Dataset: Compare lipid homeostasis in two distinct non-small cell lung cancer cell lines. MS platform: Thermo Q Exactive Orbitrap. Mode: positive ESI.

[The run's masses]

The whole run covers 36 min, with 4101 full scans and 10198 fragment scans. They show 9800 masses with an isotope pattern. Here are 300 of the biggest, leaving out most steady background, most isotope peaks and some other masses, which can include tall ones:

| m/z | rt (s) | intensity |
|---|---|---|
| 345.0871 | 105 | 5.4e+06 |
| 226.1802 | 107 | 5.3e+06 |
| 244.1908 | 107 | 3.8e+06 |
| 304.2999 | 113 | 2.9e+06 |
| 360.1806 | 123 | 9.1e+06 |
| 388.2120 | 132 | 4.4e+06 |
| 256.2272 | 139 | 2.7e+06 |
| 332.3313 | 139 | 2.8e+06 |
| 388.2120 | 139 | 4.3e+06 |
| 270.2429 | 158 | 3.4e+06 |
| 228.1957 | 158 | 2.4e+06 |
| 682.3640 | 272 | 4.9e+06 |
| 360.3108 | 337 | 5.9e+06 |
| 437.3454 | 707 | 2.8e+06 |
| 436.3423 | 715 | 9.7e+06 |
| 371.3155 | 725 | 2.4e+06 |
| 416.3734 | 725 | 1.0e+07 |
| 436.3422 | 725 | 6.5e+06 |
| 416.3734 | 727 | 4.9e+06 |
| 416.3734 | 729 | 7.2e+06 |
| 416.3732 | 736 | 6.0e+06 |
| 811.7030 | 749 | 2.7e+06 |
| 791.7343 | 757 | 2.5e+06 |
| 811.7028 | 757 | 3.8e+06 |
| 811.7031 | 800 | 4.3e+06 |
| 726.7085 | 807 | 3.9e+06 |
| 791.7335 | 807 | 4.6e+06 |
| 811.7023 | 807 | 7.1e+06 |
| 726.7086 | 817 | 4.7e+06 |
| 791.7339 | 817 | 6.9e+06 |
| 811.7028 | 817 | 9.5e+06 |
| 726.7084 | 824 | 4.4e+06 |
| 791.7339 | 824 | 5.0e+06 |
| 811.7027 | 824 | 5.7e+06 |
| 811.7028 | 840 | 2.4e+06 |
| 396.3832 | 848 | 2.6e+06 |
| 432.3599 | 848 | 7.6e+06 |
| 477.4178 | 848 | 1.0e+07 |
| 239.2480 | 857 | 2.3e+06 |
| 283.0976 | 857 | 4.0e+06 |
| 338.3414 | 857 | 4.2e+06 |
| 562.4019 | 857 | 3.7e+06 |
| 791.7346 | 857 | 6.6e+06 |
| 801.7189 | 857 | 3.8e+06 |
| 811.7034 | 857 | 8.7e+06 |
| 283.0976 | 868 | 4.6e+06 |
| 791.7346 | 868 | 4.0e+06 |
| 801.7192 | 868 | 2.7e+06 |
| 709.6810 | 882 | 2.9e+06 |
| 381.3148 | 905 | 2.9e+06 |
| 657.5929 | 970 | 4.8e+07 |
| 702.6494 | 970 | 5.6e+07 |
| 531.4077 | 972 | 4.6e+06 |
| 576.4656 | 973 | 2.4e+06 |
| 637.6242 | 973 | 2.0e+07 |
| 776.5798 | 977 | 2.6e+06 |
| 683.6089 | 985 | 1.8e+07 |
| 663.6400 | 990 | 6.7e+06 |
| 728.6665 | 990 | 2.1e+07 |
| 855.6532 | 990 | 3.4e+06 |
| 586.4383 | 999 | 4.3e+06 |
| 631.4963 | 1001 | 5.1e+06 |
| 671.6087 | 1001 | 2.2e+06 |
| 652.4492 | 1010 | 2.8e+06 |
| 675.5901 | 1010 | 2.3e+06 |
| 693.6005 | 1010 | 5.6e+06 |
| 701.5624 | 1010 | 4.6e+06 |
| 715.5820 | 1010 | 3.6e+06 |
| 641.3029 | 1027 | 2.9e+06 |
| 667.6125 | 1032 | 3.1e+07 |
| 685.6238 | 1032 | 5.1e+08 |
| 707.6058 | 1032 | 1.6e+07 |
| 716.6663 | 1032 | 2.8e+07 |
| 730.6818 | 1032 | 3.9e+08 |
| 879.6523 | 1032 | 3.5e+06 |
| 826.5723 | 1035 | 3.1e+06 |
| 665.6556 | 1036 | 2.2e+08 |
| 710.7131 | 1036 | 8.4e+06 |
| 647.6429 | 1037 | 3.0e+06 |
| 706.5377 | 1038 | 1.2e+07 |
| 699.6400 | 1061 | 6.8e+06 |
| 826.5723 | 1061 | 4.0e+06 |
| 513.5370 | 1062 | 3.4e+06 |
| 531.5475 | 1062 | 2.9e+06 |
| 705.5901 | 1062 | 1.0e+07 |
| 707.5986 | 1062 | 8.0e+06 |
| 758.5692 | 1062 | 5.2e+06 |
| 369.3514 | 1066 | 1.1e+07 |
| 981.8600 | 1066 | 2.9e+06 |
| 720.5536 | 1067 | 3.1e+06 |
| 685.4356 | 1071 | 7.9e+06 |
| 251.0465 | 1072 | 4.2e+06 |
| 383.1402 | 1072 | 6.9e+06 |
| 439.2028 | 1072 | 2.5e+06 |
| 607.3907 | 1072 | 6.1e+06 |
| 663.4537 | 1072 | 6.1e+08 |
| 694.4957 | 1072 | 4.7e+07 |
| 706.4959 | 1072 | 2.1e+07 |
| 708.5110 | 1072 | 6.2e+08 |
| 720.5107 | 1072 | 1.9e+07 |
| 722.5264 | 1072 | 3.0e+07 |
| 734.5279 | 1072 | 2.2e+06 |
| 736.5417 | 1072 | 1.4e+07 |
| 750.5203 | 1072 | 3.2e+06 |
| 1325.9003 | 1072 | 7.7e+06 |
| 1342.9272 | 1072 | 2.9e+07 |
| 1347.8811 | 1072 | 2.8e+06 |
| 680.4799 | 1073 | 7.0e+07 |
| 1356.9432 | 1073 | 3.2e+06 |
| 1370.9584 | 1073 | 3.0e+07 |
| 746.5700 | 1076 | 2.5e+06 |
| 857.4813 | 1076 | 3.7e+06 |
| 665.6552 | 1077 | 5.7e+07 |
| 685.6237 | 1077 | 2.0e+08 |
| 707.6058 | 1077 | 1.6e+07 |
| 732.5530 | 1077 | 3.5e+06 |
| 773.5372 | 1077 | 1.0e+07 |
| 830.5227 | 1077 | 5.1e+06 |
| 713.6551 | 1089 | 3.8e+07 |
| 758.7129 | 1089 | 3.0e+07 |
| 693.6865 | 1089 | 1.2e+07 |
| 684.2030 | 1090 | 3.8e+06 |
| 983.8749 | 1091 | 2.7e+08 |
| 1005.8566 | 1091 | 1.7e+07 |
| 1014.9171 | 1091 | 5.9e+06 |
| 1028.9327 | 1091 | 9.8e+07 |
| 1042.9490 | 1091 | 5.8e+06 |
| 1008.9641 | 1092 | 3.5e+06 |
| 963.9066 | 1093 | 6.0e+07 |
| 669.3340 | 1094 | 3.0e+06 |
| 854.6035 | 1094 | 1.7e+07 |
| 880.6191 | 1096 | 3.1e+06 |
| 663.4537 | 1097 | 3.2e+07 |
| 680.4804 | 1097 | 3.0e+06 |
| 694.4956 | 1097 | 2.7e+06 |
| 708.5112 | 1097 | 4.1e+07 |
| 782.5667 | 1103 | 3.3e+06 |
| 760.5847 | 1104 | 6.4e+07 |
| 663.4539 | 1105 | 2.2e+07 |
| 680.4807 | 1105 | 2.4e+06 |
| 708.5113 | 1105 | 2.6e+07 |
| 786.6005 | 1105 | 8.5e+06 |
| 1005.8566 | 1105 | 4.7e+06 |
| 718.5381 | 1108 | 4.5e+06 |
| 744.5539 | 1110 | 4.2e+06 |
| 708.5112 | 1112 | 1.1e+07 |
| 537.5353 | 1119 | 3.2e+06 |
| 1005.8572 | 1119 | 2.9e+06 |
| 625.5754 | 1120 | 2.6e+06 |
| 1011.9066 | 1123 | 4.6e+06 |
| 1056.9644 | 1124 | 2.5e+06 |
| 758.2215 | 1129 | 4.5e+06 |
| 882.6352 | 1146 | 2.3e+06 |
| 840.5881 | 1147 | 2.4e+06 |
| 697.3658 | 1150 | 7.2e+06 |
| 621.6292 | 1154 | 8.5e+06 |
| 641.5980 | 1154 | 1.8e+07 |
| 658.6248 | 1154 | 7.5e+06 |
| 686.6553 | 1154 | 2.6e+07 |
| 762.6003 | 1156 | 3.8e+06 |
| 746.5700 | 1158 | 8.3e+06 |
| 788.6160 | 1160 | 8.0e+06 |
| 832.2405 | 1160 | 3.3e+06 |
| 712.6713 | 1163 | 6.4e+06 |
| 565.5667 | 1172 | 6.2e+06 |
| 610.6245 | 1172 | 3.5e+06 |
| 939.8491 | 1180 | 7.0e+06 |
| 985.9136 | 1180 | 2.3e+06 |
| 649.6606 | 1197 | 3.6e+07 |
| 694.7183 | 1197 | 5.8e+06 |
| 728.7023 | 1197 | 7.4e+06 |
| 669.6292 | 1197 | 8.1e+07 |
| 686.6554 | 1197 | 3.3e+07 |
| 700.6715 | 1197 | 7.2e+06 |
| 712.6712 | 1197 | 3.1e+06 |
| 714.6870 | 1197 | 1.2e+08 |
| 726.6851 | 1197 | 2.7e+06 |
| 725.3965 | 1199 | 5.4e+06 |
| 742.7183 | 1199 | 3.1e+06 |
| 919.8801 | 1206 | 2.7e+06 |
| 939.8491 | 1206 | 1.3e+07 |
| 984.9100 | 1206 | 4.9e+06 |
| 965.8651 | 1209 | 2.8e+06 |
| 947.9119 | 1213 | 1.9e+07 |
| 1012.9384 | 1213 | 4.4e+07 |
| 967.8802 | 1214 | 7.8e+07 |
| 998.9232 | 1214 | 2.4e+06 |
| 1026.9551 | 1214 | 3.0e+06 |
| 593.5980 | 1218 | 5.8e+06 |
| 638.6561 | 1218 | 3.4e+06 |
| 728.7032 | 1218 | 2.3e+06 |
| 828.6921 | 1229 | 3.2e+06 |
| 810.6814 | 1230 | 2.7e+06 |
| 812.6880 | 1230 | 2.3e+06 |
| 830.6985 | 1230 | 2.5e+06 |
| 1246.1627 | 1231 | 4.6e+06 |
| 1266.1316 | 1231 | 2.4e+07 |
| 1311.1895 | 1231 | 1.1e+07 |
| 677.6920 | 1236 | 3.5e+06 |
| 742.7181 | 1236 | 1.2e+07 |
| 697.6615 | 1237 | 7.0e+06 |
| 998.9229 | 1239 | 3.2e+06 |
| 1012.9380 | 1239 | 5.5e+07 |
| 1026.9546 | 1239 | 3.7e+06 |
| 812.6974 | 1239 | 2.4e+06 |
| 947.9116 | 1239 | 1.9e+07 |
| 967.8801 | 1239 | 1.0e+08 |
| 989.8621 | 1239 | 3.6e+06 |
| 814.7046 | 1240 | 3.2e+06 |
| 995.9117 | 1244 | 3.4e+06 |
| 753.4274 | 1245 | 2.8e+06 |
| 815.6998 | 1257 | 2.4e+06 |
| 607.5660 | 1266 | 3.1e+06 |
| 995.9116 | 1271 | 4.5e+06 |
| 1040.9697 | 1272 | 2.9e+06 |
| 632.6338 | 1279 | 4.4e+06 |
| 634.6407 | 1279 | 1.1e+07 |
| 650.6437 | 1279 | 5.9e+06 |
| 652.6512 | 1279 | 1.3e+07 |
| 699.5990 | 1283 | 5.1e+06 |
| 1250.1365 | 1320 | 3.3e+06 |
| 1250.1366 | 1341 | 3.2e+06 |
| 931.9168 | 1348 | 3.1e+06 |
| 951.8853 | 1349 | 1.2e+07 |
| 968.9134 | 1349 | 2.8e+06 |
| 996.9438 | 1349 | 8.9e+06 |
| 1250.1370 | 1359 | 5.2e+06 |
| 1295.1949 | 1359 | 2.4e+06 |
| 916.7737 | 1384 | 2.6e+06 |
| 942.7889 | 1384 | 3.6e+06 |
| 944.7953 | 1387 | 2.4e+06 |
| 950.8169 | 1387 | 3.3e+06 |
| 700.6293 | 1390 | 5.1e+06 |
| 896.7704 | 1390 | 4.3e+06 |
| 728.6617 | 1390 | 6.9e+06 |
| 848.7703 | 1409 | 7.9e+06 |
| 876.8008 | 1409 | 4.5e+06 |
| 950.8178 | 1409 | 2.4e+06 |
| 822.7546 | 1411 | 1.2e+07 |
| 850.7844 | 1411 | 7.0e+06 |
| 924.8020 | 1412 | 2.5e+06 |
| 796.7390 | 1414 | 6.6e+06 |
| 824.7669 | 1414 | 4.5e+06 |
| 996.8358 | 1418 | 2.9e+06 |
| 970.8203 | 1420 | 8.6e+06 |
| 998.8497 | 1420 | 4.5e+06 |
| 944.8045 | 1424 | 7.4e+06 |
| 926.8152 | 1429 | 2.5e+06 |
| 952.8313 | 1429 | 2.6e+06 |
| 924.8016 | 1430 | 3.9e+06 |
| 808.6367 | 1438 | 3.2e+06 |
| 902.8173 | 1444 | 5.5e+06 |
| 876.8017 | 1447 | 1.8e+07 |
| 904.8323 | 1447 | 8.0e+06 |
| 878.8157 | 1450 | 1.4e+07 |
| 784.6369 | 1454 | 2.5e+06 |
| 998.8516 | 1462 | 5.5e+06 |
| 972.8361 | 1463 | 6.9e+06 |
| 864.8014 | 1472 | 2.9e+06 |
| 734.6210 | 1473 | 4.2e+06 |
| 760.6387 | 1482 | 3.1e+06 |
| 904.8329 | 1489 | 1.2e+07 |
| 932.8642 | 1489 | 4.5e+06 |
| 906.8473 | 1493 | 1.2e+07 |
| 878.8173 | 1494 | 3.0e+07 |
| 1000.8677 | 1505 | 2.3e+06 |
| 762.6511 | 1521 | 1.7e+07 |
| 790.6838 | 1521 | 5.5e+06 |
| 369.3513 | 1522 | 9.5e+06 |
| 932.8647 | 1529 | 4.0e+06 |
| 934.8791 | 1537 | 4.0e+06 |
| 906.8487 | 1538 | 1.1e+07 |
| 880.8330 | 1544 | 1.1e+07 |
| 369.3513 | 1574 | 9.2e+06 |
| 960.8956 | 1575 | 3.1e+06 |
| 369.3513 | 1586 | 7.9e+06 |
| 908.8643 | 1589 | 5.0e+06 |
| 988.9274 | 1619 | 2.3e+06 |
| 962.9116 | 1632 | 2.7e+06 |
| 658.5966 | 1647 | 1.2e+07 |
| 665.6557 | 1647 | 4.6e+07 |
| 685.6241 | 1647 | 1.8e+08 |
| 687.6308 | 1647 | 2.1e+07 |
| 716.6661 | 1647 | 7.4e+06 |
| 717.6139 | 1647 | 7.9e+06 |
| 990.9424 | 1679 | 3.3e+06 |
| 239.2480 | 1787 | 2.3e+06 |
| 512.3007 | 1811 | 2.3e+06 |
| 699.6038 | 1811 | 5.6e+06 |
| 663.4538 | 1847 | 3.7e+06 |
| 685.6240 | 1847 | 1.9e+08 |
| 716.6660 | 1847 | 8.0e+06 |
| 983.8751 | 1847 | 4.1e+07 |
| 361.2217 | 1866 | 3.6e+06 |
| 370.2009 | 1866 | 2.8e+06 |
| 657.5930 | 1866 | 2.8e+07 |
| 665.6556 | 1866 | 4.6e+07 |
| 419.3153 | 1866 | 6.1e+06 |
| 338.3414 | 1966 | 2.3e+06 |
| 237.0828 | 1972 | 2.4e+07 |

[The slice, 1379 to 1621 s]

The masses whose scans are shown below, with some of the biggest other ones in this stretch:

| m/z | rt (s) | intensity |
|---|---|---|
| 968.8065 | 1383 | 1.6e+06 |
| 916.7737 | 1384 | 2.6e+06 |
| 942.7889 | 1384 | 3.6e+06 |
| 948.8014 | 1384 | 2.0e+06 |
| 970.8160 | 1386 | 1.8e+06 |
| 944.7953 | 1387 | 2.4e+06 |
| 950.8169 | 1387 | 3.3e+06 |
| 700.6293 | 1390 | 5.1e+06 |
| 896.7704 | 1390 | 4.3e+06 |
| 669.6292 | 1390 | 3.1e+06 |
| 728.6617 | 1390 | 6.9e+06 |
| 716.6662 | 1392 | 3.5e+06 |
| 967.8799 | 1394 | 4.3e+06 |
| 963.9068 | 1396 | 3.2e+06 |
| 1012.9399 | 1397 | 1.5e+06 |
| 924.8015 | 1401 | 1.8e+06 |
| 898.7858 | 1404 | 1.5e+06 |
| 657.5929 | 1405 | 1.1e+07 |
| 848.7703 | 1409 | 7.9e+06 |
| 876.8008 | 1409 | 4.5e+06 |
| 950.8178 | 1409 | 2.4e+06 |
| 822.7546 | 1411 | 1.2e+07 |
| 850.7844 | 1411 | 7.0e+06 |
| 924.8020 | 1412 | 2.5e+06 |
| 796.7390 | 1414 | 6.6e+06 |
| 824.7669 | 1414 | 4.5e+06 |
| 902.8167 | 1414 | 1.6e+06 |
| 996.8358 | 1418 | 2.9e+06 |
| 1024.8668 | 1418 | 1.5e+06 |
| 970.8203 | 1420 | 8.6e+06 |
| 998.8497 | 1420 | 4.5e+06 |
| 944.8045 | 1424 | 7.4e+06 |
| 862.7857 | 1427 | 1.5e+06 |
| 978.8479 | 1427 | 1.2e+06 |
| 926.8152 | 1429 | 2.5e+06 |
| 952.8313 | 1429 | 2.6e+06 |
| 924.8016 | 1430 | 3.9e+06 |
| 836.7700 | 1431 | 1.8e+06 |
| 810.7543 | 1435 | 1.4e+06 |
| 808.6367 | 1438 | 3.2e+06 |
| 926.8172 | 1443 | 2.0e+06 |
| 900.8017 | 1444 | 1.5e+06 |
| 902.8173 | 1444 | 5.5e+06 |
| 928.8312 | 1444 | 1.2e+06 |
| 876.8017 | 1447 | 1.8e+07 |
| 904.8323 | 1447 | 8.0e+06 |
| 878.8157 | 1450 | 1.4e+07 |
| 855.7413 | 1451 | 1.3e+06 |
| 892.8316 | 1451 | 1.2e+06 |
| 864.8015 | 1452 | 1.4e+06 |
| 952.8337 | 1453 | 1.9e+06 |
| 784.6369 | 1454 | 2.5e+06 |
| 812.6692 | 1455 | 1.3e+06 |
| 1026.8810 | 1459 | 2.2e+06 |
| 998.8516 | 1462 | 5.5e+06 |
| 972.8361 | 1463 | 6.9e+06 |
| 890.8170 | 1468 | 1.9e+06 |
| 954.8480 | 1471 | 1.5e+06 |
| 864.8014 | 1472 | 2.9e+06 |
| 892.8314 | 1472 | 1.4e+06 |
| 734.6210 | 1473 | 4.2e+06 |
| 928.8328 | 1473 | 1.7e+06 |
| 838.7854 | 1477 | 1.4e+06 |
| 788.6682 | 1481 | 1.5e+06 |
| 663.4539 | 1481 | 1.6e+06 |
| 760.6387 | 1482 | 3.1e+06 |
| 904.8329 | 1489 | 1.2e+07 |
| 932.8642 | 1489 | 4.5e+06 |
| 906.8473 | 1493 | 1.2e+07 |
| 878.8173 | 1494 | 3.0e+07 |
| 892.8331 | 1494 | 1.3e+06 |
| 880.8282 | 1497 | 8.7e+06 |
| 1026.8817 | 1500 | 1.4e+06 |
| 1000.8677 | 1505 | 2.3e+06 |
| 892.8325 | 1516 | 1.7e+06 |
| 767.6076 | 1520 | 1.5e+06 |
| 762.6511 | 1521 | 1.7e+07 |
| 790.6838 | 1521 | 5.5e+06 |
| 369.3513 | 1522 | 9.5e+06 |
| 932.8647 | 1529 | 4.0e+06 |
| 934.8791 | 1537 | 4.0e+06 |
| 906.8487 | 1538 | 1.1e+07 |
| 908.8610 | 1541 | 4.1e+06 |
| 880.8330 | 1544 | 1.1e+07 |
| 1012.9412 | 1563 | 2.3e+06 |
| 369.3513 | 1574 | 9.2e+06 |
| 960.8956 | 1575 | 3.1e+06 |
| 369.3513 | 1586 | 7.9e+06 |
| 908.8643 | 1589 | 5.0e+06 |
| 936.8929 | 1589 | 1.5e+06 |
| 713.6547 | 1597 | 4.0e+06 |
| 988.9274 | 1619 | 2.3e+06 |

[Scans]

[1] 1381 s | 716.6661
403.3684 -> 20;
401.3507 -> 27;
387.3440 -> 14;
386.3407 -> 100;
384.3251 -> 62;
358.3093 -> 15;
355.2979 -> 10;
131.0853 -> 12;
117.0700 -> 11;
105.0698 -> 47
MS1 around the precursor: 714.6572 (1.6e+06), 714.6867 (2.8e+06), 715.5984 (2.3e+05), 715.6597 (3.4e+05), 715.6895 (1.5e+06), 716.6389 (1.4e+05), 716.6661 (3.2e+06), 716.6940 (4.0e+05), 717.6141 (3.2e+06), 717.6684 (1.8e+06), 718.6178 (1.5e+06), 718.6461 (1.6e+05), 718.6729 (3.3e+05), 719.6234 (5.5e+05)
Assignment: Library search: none. Formula candidates: C43H91NO4P+ 0.10. Small ions: 131.0853 C10H11+, 117.0700 C9H9+, 105.0698 C8H9+.

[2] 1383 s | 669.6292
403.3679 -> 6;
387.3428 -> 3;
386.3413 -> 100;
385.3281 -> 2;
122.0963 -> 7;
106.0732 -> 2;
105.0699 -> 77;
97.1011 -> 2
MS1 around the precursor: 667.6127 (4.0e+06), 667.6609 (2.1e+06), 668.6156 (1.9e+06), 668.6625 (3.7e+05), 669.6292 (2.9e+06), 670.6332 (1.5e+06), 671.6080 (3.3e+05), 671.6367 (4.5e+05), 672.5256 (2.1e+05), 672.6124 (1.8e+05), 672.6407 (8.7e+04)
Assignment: Tentatively CCCCCCCCCCCCCCCCCC(=O)NCc1cccc(CNC(=O)CCCCCCCCCCCCCCCCC)c1 or a related isomer (C44H80N2O2, [M+H]+). (p = 0.62).
Fragment ions:
105.0699: C8H9+
122.0963: C8H12N+
386.3413: C26H44NO+
403.3679: C26H47N2O+

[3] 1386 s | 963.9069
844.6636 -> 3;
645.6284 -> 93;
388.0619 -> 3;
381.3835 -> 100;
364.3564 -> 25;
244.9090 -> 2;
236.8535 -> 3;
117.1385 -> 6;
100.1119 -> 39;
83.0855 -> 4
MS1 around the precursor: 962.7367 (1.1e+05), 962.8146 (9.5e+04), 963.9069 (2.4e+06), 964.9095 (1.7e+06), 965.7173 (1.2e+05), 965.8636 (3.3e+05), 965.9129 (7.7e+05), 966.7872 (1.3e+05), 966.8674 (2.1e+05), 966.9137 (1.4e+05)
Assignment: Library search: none. No formula scored well. Small ions: 117.1385 C6H17N2+, 100.1119 C6H14N+.

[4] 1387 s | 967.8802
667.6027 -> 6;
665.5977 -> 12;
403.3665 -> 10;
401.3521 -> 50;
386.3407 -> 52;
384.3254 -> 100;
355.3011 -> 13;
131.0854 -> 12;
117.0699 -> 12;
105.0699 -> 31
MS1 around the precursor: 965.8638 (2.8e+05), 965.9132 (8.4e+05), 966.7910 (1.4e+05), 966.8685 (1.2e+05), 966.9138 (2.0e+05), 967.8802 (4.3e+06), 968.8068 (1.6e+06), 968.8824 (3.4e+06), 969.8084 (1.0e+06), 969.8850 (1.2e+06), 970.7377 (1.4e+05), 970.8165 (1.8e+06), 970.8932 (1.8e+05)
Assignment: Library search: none. No formula scored well. Small ions: 131.0854 C10H11+, 117.0699 C9H9+, 105.0699 C8H9+.

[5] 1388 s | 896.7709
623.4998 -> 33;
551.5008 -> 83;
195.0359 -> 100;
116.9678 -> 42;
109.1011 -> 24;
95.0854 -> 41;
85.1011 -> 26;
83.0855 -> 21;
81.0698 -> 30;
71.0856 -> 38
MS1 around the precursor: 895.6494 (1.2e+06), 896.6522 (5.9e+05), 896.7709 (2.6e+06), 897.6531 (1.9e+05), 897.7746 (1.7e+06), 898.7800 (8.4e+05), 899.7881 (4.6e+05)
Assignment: triacylglycerol; TG 54:6; C57H98O6; [M+NH4]+.
Fragment ions:
71.0856: C5H11+
81.0698: C6H9+
83.0855: C6H11+
85.1011: C6H13+
95.0854: C7H11+
109.1011: C8H13+
551.5008: C35H67O4+

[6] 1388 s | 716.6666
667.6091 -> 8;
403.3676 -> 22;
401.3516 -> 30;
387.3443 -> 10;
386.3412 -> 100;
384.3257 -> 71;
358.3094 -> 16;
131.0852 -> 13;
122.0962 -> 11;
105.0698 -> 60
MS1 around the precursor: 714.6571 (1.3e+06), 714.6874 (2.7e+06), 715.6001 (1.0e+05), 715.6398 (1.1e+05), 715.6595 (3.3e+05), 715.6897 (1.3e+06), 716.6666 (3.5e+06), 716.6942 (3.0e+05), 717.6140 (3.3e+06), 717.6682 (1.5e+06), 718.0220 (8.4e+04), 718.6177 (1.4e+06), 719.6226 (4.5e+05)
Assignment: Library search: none. Formula candidates: C45H86N3O3+ 0.46. Small ions: 131.0852 C10H11+, 122.0962 C8H12N+, 105.0698 C8H9+.

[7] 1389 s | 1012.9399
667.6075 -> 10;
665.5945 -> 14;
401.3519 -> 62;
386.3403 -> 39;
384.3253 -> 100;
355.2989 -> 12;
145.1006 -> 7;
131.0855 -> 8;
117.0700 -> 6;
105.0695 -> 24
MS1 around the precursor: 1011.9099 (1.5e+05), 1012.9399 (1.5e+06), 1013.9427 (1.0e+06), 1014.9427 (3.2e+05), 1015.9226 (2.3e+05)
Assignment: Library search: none. No formula scored well. Small ions: 145.1006 C11H13+, 131.0855 C10H11+, 117.0700 C9H9+, 105.0695 C8H9+.

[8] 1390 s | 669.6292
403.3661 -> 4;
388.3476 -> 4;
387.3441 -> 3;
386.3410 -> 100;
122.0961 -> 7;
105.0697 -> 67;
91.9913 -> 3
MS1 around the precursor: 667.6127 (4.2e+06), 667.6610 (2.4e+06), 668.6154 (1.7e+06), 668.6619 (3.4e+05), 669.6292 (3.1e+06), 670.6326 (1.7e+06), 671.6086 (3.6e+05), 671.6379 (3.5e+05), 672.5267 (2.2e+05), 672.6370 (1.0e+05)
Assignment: Tentatively CCCCCCCCCCCCCCCCCC(=O)NCc1cccc(CNC(=O)CCCCCCCCCCCCCCCCC)c1 or a related isomer (C44H80N2O2, [M+H]+). (p = 0.62).
Fragment ions:
105.0697: C8H9+
122.0961: C8H12N+
386.3410: C26H44NO+

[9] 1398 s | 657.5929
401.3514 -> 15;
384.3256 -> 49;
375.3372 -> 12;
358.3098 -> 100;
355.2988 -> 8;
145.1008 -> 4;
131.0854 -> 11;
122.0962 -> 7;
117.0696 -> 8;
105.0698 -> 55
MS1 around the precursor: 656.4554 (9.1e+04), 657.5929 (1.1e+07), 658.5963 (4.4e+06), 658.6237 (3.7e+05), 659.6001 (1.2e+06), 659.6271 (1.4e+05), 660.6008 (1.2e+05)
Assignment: Ion formula probably C42H77N2O3+. (p = 0.65).
Fragment ions:
105.0698: C8H9+
117.0696: C9H9+
122.0962: C8H12N+
131.0854: C10H11+
355.2988: C25H39O+
358.3098: C24H40NO+
375.3372: C24H43N2O+
384.3256: C26H42NO+
401.3514: C26H45N2O+

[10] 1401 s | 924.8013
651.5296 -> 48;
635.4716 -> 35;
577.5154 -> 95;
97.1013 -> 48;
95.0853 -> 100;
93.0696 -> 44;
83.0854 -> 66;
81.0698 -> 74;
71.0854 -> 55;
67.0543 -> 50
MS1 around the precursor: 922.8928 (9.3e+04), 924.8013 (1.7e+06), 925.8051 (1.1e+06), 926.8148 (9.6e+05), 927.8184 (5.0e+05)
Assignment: Ion C59H106NO6+, likely [M+NH4]+ of C59H102O6; structure open. (p = 1.00). Likely class: Glycerolipids.
Fragment ions:
67.0543: C5H7+
71.0854: C5H11+
81.0698: C6H9+
83.0854: C6H11+
93.0696: C7H9+
95.0853: C7H11+
97.1013: C7H13+

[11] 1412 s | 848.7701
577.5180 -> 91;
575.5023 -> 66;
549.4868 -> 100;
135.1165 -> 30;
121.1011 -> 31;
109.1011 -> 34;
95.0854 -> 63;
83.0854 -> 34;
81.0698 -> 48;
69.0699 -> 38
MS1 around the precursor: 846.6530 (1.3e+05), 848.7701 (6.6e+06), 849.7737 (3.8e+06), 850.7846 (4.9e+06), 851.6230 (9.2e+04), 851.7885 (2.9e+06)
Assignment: triacylglycerol; TG 50:2; C53H98O6; [M+NH4]+. Only the total of carbons and double bonds is known.
Fragment ions:
69.0699: C5H9+
81.0698: C6H9+
83.0854: C6H11+
95.0854: C7H11+
109.1011: C8H13+
121.1011: C9H13+
135.1165: C10H15+
549.4868: C35H65O4+
575.5023: C37H67O4+
577.5180: C37H69O4+

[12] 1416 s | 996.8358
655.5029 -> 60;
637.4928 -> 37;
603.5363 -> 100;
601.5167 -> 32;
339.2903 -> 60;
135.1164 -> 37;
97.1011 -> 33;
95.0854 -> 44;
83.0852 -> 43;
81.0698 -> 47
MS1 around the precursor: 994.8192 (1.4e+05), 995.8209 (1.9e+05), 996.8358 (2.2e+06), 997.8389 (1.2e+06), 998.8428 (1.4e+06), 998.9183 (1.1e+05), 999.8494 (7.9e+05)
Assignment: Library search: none. No formula scored well. Small ions: 135.1164 C10H15+, 97.1011 C7H13+, 95.0854 C7H11+, 83.0852 C6H11+, 81.0698 C6H9+.

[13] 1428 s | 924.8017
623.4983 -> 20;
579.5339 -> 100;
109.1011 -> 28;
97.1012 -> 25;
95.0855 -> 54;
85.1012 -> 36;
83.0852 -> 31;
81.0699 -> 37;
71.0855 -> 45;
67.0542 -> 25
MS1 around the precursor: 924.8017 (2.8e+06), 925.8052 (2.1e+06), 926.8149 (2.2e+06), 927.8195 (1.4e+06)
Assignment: triacylglycerol; TG 56:6; C59H102O6; [M+NH4]+. Only the total of carbons and double bonds is known.
Fragment ions:
67.0542: C5H7+
71.0855: C5H11+
81.0699: C6H9+
83.0852: C6H11+
85.1012: C6H13+
95.0855: C7H11+
97.1012: C7H13+
109.1011: C8H13+
579.5339: C37H71O4+

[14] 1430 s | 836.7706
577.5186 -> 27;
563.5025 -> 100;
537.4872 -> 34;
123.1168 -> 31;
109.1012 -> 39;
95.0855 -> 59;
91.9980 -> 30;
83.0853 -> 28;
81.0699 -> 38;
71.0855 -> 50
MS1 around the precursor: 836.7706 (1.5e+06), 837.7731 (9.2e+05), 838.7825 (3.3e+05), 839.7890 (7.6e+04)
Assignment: The ion is C52H102NO6+. (p = 1.00). Likely class: Glycerolipids.
Fragment ions:
71.0855: C5H11+
81.0699: C6H9+
83.0853: C6H11+
95.0855: C7H11+
109.1012: C8H13+
123.1168: C9H15+
537.4872: C34H65O4+
563.5025: C36H67O4+
577.5186: C37H69O4+

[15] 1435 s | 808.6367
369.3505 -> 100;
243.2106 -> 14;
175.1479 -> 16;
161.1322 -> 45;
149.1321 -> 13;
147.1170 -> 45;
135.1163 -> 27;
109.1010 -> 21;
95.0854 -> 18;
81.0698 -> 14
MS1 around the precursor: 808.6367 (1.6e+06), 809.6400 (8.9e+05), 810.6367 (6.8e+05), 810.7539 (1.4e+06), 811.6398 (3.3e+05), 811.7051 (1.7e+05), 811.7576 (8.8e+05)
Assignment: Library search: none. No formula scored well. Small ions: 161.1322 C12H17+, 149.1321 C11H17+, 147.1170 C11H15+, 135.1163 C10H15+, 109.1010 C8H13+, 95.0854 C7H11+, 81.0698 C6H9+.

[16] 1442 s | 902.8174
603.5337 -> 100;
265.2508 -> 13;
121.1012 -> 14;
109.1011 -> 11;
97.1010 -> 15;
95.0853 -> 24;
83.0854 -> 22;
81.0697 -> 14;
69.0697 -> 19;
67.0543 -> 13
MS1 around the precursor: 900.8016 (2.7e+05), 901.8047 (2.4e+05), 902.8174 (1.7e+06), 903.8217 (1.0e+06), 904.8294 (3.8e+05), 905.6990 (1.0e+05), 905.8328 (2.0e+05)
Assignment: Level 3: TG 54:3 | C57H104O6 | [M+NH4]+. Sum composition; the individual chains are not resolved.
Fragment ions:
67.0543: C5H7+
69.0697: C5H9+
81.0697: C6H9+
83.0854: C6H11+
95.0853: C7H11+
97.1010: C7H13+
109.1011: C8H13+
121.1012: C9H13+
603.5337: C39H71O4+

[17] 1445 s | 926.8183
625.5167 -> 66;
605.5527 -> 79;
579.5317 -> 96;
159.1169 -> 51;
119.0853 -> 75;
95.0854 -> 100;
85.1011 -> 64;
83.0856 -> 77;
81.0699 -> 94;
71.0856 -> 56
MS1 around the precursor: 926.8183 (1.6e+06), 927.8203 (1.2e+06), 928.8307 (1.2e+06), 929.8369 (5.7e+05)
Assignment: The ion is C59H108NO6+. (p = 1.00).
Fragment ions:
71.0856: C5H11+
81.0699: C6H9+
83.0856: C6H11+
85.1011: C6H13+
95.0854: C7H11+
119.0853: C9H11+
159.1169: C12H15+
579.5317: C37H71O4+
605.5527: C42H71NO+•
625.5167: C41H69O4+

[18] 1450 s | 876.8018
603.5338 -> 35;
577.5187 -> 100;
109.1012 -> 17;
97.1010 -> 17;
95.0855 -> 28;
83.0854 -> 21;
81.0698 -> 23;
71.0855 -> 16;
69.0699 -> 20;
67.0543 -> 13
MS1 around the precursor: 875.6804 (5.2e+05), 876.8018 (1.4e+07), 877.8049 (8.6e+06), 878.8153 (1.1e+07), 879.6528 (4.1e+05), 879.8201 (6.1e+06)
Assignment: Lipid: TG 52:2 (C55H102O6, [M+NH4]+). Sum composition; the individual chains are not resolved.
Fragment ions:
67.0543: C5H7+
69.0699: C5H9+
71.0855: C5H11+
81.0698: C6H9+
83.0854: C6H11+
95.0855: C7H11+
97.1010: C7H13+
109.1012: C8H13+
577.5187: C37H69O4+
603.5338: C39H71O4+

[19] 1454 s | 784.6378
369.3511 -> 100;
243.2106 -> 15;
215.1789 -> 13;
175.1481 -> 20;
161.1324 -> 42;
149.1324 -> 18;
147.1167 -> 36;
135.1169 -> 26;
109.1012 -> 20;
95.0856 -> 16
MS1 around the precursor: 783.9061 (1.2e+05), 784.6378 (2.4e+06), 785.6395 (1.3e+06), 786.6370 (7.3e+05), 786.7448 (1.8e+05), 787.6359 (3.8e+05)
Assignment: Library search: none. No formula scored well. Small ions: 161.1324 C12H17+, 149.1324 C11H17+, 147.1167 C11H15+, 135.1169 C10H15+, 109.1012 C8H13+, 95.0856 C7H11+.

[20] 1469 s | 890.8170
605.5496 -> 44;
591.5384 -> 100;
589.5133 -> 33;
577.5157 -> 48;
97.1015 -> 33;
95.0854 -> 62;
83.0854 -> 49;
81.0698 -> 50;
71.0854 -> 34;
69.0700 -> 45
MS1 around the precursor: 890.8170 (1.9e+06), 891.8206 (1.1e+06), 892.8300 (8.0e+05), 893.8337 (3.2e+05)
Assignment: The ion is C56H108NO6+. (p = 0.94). Likely class: Glycerolipids.
Fragment ions:
69.0700: C5H9+
71.0854: C5H11+
81.0698: C6H9+
83.0854: C6H11+
95.0854: C7H11+
97.1015: C7H13+
605.5496: C39H73O4+

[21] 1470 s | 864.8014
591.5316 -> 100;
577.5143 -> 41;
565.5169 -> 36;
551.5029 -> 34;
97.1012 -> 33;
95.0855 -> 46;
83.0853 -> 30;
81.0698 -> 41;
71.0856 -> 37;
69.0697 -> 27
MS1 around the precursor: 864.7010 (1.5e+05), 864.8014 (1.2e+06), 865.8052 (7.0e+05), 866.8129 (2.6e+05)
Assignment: Lipid: TG 51:1 (C54H102O6, [M+NH4]+). Sum composition; the individual chains are not resolved.
Fragment ions:
69.0697: C5H9+
71.0856: C5H11+
81.0698: C6H9+
83.0853: C6H11+
95.0855: C7H11+
97.1012: C7H13+
551.5029: C35H67O4+
565.5169: C36H69O4+
591.5316: C38H71O4+

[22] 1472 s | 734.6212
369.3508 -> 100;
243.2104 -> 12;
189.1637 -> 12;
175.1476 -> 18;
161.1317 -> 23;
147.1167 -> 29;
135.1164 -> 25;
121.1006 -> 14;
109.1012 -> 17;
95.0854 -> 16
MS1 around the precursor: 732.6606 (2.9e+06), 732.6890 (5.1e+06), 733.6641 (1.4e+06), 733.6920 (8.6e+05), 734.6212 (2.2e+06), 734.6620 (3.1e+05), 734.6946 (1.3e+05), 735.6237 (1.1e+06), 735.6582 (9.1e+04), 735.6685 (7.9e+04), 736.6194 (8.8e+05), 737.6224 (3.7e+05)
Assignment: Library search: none. Formula candidates: C45H85NO4P+ 0.17. Small ions: 161.1317 C12H17+, 147.1167 C11H15+, 135.1164 C10H15+, 121.1006 C9H13+, 109.1012 C8H13+, 95.0854 C7H11+.

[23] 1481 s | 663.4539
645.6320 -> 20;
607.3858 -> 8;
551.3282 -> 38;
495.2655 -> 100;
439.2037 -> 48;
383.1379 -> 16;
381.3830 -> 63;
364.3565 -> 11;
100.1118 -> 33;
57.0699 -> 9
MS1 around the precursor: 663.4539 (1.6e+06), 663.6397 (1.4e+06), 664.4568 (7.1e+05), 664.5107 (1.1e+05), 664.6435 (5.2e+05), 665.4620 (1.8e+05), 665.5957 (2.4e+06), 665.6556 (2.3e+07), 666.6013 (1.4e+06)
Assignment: Ion formula probably C42H64O4P+. The call may need more than this one scan. (p = 0.80).
Possible structures for C42H63O4P [M+H]+ (probability):
13% Tris(2,4-di-tert-butylphenyl)phosphate, CC(C)(C)c1ccc(OP(=O)(Oc2ccc(C(C)(C)C)cc2C(C)(C)C)Oc2ccc(C(C)(C)C)cc2C(C)(C)C)c(C(C)(C)C)c1
4% tris[4-(2,4,4-trimethylpentan-2-yl)phenyl] phosphate, CC(C)(C)CC(C)(C)c1ccc(OP(=O)(Oc2ccc(C(C)(C)CC(C)(C)C)cc2)Oc2ccc(C(C)(C)CC(C)(C)C)cc2)cc1
3% tris(4-octylphenyl) phosphate, CCCCCCCCc1ccc(OP(=O)(Oc2ccc(CCCCCCCC)cc2)Oc2ccc(CCCCCCCC)cc2)cc1
3% tris(3,5-ditert-butylphenyl) phosphate, CC(C)(C)c1cc(OP(=O)(Oc2cc(C(C)(C)C)cc(C(C)(C)C)c2)Oc2cc(C(C)(C)C)cc(C(C)(C)C)c2)cc(C(C)(C)C)c1
3% tris(3,4-ditert-butylphenyl) phosphate, CC(C)(C)c1ccc(OP(=O)(Oc2ccc(C(C)(C)C)c(C(C)(C)C)c2)Oc2ccc(C(C)(C)C)c(C(C)(C)C)c2)cc1C(C)(C)C
74% something else
Fragment ions:
57.0699: C4H9+
439.2037: C26H32O4P+
495.2655: C30H40O4P+
551.3282: C34H48O4P+

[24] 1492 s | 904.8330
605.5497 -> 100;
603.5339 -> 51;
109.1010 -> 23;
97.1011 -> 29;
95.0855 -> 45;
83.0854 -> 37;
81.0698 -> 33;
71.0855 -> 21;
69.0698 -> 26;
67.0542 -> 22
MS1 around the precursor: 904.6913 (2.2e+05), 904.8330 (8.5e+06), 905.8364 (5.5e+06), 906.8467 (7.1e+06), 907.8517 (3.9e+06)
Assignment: Level 3: TG 54:2 | C57H106O6 | [M+NH4]+. Sum composition; the individual chains are not resolved.
Fragment ions:
67.0542: C5H7+
69.0698: C5H9+
71.0855: C5H11+
81.0698: C6H9+
83.0854: C6H11+
95.0855: C7H11+
97.1011: C7H13+
109.1010: C8H13+
603.5339: C39H71O4+
605.5497: C39H73O4+

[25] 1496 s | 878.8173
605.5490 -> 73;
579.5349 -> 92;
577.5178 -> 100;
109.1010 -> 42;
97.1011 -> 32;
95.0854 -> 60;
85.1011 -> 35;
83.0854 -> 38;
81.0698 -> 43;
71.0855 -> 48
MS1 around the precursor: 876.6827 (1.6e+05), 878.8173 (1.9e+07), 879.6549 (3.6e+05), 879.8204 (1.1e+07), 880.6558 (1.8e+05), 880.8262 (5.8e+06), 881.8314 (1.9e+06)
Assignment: Lipid: TG 52:1 (C55H104O6, [M+NH4]+). Only the total of carbons and double bonds is known.
Fragment ions:
71.0855: C5H11+
81.0698: C6H9+
83.0854: C6H11+
85.1011: C6H13+
95.0854: C7H11+
97.1011: C7H13+
109.1010: C8H13+
577.5178: C37H69O4+
579.5349: C37H71O4+
605.5490: C39H73O4+

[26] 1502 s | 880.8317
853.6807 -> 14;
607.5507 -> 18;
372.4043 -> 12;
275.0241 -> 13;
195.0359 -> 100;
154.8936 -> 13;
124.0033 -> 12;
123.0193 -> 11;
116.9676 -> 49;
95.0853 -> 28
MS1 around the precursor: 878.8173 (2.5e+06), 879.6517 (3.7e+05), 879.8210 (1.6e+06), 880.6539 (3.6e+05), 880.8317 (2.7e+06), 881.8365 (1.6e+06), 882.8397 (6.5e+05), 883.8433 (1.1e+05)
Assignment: Ion formula probably C55H110NO6+. Some main peaks are unassigned, so the spectrum may be mixed.

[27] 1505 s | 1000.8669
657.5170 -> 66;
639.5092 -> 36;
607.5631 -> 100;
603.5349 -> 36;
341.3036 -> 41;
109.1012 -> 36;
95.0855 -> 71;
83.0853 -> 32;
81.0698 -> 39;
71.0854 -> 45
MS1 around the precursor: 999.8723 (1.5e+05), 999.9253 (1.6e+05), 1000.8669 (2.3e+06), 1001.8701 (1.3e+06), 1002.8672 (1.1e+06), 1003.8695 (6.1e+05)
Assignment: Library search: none. No formula scored well. Small ions: 109.1012 C8H13+, 95.0855 C7H11+, 83.0853 C6H11+, 81.0698 C6H9+, 71.0854 C5H11+.

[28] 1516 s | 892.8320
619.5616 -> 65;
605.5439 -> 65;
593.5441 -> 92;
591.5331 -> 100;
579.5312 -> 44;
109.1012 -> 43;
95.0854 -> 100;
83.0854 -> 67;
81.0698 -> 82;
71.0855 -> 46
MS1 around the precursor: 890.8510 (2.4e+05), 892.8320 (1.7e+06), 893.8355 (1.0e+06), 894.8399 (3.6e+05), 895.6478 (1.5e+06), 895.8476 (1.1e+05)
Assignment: The ion is C56H110NO6+. (p = 1.00). Likely class: Glycerolipids.
Fragment ions:
71.0855: C5H11+
81.0698: C6H9+
83.0854: C6H11+
95.0854: C7H11+
109.1012: C8H13+
591.5331: C38H71O4+

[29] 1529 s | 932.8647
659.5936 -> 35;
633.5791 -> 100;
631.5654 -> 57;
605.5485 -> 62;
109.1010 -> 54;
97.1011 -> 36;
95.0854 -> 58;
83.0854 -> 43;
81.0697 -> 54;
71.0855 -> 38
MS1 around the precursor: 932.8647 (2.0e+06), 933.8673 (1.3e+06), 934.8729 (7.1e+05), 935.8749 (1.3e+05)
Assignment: triacylglycerol; TG 56:2; C59H110O6; [M+NH4]+. Only the total of carbons and double bonds is known.
Fragment ions:
71.0855: C5H11+
81.0697: C6H9+
83.0854: C6H11+
95.0854: C7H11+
97.1011: C7H13+
109.1010: C8H13+
605.5485: C39H73O4+
631.5654: C41H75O4+
633.5791: C41H77O4+

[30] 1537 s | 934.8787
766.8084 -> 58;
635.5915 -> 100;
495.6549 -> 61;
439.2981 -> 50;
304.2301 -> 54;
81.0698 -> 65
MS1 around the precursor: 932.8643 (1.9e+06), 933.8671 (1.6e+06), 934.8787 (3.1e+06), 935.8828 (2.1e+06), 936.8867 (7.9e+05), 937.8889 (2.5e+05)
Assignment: Ion formula probably C59H116NO6+.

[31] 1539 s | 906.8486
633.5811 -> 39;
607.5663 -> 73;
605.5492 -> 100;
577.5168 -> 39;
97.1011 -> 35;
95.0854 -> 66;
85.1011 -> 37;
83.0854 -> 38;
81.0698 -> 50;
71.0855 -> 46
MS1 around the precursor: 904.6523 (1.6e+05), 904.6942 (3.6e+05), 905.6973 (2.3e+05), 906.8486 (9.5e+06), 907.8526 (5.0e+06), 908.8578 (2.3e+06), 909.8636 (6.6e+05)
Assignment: Lipid: TG 54:1 (C57H108O6, [M+NH4]+).
Fragment ions:
71.0855: C5H11+
81.0698: C6H9+
83.0854: C6H11+
85.1011: C6H13+
95.0854: C7H11+
97.1011: C7H13+
577.5168: C37H69O4+
605.5492: C39H73O4+
607.5663: C39H75O4+
633.5811: C41H77O4+

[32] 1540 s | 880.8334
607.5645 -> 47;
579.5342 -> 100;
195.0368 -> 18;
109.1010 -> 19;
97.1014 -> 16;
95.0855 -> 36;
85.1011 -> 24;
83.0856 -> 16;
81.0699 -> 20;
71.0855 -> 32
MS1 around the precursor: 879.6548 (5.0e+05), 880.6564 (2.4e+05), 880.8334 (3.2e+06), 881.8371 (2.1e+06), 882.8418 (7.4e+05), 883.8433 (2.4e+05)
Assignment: [M+NH4]+ of TG 52:0, C55H106O6 (rule-based lipid annotation). Only the total of carbons and double bonds is known.
Fragment ions:
71.0855: C5H11+
81.0699: C6H9+
83.0856: C6H11+
85.1011: C6H13+
95.0855: C7H11+
97.1014: C7H13+
109.1010: C8H13+
579.5342: C37H71O4+
607.5645: C39H75O4+

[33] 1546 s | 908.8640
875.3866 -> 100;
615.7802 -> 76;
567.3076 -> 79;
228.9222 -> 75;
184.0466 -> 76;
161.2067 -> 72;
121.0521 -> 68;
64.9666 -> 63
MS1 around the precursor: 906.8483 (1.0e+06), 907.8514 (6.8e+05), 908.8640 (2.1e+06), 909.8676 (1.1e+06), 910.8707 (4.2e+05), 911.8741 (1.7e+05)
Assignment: Ion formula probably C57H114NO6+. Some main peaks are unassigned, so the spectrum may be mixed.

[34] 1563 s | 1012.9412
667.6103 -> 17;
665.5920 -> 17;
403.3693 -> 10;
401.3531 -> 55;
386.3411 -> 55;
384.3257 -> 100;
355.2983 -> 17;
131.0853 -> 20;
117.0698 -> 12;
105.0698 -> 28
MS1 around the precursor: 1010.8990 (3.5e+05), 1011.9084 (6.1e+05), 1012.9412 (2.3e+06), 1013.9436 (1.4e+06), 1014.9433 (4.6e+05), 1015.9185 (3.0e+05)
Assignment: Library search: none. No formula scored well. Small ions: 131.0853 C10H11+, 117.0698 C9H9+, 105.0698 C8H9+.

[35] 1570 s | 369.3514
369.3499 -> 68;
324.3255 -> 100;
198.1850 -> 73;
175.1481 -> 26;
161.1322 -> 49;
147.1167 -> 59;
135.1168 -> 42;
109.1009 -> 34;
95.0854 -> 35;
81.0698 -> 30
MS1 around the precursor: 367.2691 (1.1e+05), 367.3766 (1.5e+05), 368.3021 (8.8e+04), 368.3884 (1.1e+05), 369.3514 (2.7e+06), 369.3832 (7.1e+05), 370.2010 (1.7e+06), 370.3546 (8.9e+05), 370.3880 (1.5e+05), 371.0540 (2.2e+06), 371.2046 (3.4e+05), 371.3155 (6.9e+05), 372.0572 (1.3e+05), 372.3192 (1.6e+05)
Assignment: The ion is C27H45+. (p = 1.00).
Possible structures (probability):
29% Cholesterol, CC(C)CCCC(C)C1CCC2C3CC=C4CC(O)CCC4(C)C3CCC12C as [M+H-H2O]+
10% 5-beta-cholestan-3-beta,6-beta-diol, CC(C)CCCC(C)C1CCC2C3CC(O)C4CC(O)CCC4(C)C3CCC12C as [M+H-2H2O]+
5% CC(C)CCCC(C)C1CCC2C3CCC4CC(O)CC(O)C4(C)C3CCC12C as [M+H-2H2O]+
4% 5beta-cholestane-3alpha,7alpha-diol, CC(C)CCCC(C)C1CCC2C3C(O)CC4CC(O)CCC4(C)C3CCC12C as [M+H-2H2O]+
3% 5alpha-Hydroxycholesterol, CC(C)CCCC(C)C1CCC2C3CCC4(O)CC(O)CCC4(C)C3CCC12C as [M+H-2H2O]+
49% something else
Fragment ions:
81.0698: C6H9+
95.0854: C7H11+
109.1009: C8H13+
135.1168: C10H15+
147.1167: C11H15+
161.1322: C12H17+
175.1481: C13H19+
369.3499: C27H45+ (precursor)

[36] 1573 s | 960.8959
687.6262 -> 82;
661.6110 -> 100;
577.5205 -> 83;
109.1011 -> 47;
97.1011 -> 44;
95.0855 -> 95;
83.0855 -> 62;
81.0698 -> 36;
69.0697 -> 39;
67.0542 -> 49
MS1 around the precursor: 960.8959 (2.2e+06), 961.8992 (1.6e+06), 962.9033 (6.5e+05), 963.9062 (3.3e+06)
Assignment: Level 3: TG 58:2 | C61H114O6 | [M+NH4]+. Only the total of carbons and double bonds is known.
Fragment ions:
67.0542: C5H7+
69.0697: C5H9+
81.0698: C6H9+
83.0855: C6H11+
95.0855: C7H11+
97.1011: C7H13+
109.1011: C8H13+
577.5205: C37H69O4+
661.6110: C43H81O4+
687.6262: C45H83O4+

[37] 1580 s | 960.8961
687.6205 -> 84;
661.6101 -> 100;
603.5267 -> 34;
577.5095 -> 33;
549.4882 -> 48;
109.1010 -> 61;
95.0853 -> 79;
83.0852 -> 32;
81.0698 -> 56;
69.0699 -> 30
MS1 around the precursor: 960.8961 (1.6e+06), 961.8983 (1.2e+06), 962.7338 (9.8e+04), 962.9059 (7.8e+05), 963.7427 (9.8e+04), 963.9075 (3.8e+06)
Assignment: Ion C61H118NO6+, likely [M+NH4]+ of C61H114O6; structure open. (p = 1.00). Likely class: Glycerolipids.
Fragment ions:
69.0699: C5H9+
81.0698: C6H9+
83.0852: C6H11+
95.0853: C7H11+
109.1010: C8H13+
549.4882: C35H65O4+
661.6101: C43H81O4+

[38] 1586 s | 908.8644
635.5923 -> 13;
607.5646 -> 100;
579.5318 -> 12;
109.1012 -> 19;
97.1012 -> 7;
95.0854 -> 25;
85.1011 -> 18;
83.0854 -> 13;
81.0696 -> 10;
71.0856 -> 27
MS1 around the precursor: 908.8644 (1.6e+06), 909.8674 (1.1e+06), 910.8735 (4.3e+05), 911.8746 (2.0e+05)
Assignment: Level 3: TG 54:0 | C57H110O6 | [M+NH4]+. Sum composition; the individual chains are not resolved.
Fragment ions:
71.0856: C5H11+
81.0696: C6H9+
83.0854: C6H11+
85.1011: C6H13+
95.0854: C7H11+
97.1012: C7H13+
109.1012: C8H13+
579.5318: C37H71O4+
607.5646: C39H75O4+

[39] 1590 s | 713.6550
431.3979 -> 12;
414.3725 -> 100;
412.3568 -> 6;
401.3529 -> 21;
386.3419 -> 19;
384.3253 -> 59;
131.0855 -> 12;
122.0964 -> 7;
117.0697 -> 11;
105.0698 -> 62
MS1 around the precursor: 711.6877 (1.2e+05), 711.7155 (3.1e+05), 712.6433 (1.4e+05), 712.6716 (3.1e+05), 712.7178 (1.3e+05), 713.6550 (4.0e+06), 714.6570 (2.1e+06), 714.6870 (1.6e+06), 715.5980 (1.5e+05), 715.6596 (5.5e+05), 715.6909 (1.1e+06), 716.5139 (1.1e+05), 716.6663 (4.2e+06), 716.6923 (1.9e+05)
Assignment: Formula C46H84N2O3 ([M+H]+), rings plus double bonds: 6. No structure assigned.
Fragment ions:
105.0698: C8H9+
117.0697: C9H9+
122.0964: C8H12N+
131.0855: C10H11+
384.3253: C26H42NO+
386.3419: C26H44NO+
401.3529: C26H45N2O+
412.3568: C28H46NO+
414.3725: C28H48NO+
431.3979: C28H51N2O+

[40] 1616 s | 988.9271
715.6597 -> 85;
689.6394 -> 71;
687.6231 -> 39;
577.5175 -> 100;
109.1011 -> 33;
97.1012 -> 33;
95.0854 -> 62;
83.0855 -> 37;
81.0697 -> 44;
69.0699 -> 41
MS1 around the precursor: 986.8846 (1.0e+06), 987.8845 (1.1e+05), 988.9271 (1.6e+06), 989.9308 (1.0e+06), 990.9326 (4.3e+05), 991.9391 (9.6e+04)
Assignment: triacylglycerol; TG 60:2; C63H118O6; [M+NH4]+. Only the total of carbons and double bonds is known.
Fragment ions:
69.0699: C5H9+
81.0697: C6H9+
83.0855: C6H11+
95.0854: C7H11+
97.1012: C7H13+
109.1011: C8H13+
577.5175: C37H69O4+
715.6597: C47H87O4+

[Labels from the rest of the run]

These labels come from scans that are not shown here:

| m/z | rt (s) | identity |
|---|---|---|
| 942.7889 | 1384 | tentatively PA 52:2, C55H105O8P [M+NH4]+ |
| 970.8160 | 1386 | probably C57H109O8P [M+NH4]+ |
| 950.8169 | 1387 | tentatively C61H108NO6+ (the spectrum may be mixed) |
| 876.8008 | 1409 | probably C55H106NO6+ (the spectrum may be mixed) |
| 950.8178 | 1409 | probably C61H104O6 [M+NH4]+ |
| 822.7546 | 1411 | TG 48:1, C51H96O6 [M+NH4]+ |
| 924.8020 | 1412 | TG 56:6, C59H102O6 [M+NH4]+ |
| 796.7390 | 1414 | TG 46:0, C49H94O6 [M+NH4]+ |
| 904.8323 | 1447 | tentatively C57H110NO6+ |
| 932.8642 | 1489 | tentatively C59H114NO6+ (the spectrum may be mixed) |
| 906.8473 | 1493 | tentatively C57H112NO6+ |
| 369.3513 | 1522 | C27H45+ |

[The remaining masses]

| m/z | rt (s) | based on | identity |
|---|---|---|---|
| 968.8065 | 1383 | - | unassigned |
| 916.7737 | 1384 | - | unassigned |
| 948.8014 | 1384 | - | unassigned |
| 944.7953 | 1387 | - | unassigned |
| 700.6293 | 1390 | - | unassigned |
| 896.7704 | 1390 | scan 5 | TG 54:6, C57H98O6 [M+NH4]+ |
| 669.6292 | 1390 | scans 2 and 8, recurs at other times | tentatively CCCCCCCCCCCCCCCCCC(=O)NCc1cccc(CNC(=O)CCCCCCCCCCCCCCCCC)c1 or an isomer, C44H80N2O2 [M+H]+, usually a lab contaminant (perhaps background, or a peak's tail) |
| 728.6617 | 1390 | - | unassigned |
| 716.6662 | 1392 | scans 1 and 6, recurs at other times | unassigned (perhaps background, or a peak's tail) |
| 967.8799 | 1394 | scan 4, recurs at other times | unassigned (perhaps background, or a peak's tail) |
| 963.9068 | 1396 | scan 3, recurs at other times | unassigned (perhaps background, or a peak's tail) |
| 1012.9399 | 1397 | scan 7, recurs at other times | unassigned (perhaps background, or a peak's tail) |
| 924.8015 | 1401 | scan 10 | probably C59H102O6 [M+NH4]+ |
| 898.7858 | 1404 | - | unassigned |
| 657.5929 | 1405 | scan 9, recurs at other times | tentatively C42H77N2O3+ (perhaps background, or a peak's tail) |
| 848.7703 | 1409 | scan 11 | TG 50:2, C53H98O6 [M+NH4]+ |
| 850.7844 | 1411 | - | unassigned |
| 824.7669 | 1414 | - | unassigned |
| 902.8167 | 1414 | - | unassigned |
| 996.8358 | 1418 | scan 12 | unassigned |
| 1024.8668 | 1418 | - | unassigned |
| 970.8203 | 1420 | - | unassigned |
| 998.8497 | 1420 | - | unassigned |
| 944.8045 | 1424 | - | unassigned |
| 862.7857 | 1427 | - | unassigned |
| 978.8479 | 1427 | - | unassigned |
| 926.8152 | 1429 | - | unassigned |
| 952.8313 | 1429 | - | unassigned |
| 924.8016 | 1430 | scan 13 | TG 56:6, C59H102O6 [M+NH4]+ |
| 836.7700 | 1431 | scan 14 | C52H102NO6+ |
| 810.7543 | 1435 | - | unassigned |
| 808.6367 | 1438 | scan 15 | unassigned |
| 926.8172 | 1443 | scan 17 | C59H108NO6+ |
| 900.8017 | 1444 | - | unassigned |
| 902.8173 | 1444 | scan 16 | TG 54:3, C57H104O6 [M+NH4]+ |
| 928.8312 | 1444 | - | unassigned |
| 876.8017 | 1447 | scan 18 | TG 52:2, C55H102O6 [M+NH4]+ |
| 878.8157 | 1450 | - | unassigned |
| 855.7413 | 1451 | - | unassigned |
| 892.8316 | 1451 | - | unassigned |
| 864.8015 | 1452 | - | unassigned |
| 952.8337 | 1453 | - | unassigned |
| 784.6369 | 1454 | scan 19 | unassigned |
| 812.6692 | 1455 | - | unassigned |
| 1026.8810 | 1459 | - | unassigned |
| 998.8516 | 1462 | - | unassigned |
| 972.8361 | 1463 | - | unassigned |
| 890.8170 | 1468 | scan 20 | C56H108NO6+ |
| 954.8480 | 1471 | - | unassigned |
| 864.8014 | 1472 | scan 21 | TG 51:1, C54H102O6 [M+NH4]+ |
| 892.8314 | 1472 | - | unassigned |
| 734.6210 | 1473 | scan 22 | unassigned |
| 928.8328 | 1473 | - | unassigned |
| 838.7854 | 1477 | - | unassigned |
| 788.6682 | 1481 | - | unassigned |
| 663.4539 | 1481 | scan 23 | tentatively C42H64O4P+ |
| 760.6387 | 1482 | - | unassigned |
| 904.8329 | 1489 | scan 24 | TG 54:2, C57H106O6 [M+NH4]+ |
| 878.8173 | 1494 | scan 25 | TG 52:1, C55H104O6 [M+NH4]+ |
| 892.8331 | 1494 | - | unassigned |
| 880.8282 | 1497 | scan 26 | tentatively C55H110NO6+ (the spectrum may be mixed) |
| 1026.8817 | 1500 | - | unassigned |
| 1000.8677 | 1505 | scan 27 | unassigned |
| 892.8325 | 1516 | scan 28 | C56H110NO6+ |
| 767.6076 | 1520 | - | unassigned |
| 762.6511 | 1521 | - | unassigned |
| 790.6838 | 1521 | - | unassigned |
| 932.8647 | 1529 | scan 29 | TG 56:2, C59H110O6 [M+NH4]+ |
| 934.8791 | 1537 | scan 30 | tentatively C59H116NO6+ |
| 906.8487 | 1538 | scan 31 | TG 54:1, C57H108O6 [M+NH4]+ |
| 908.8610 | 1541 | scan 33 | tentatively C57H114NO6+ (the spectrum may be mixed) |
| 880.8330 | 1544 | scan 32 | TG 52:0, C55H106O6 [M+NH4]+ |
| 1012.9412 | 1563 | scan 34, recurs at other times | unassigned (perhaps background, or a peak's tail) |
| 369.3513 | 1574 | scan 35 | C27H45+ |
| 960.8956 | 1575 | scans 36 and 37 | TG 58:2, C61H114O6 [M+NH4]+ |
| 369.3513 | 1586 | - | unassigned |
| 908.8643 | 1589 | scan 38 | TG 54:0, C57H110O6 [M+NH4]+ |
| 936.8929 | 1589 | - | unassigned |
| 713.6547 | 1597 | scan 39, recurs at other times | probably C46H84N2O3 [M+H]+ (perhaps background, or a peak's tail) |
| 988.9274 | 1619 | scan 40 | TG 60:2, C63H118O6 [M+NH4]+ |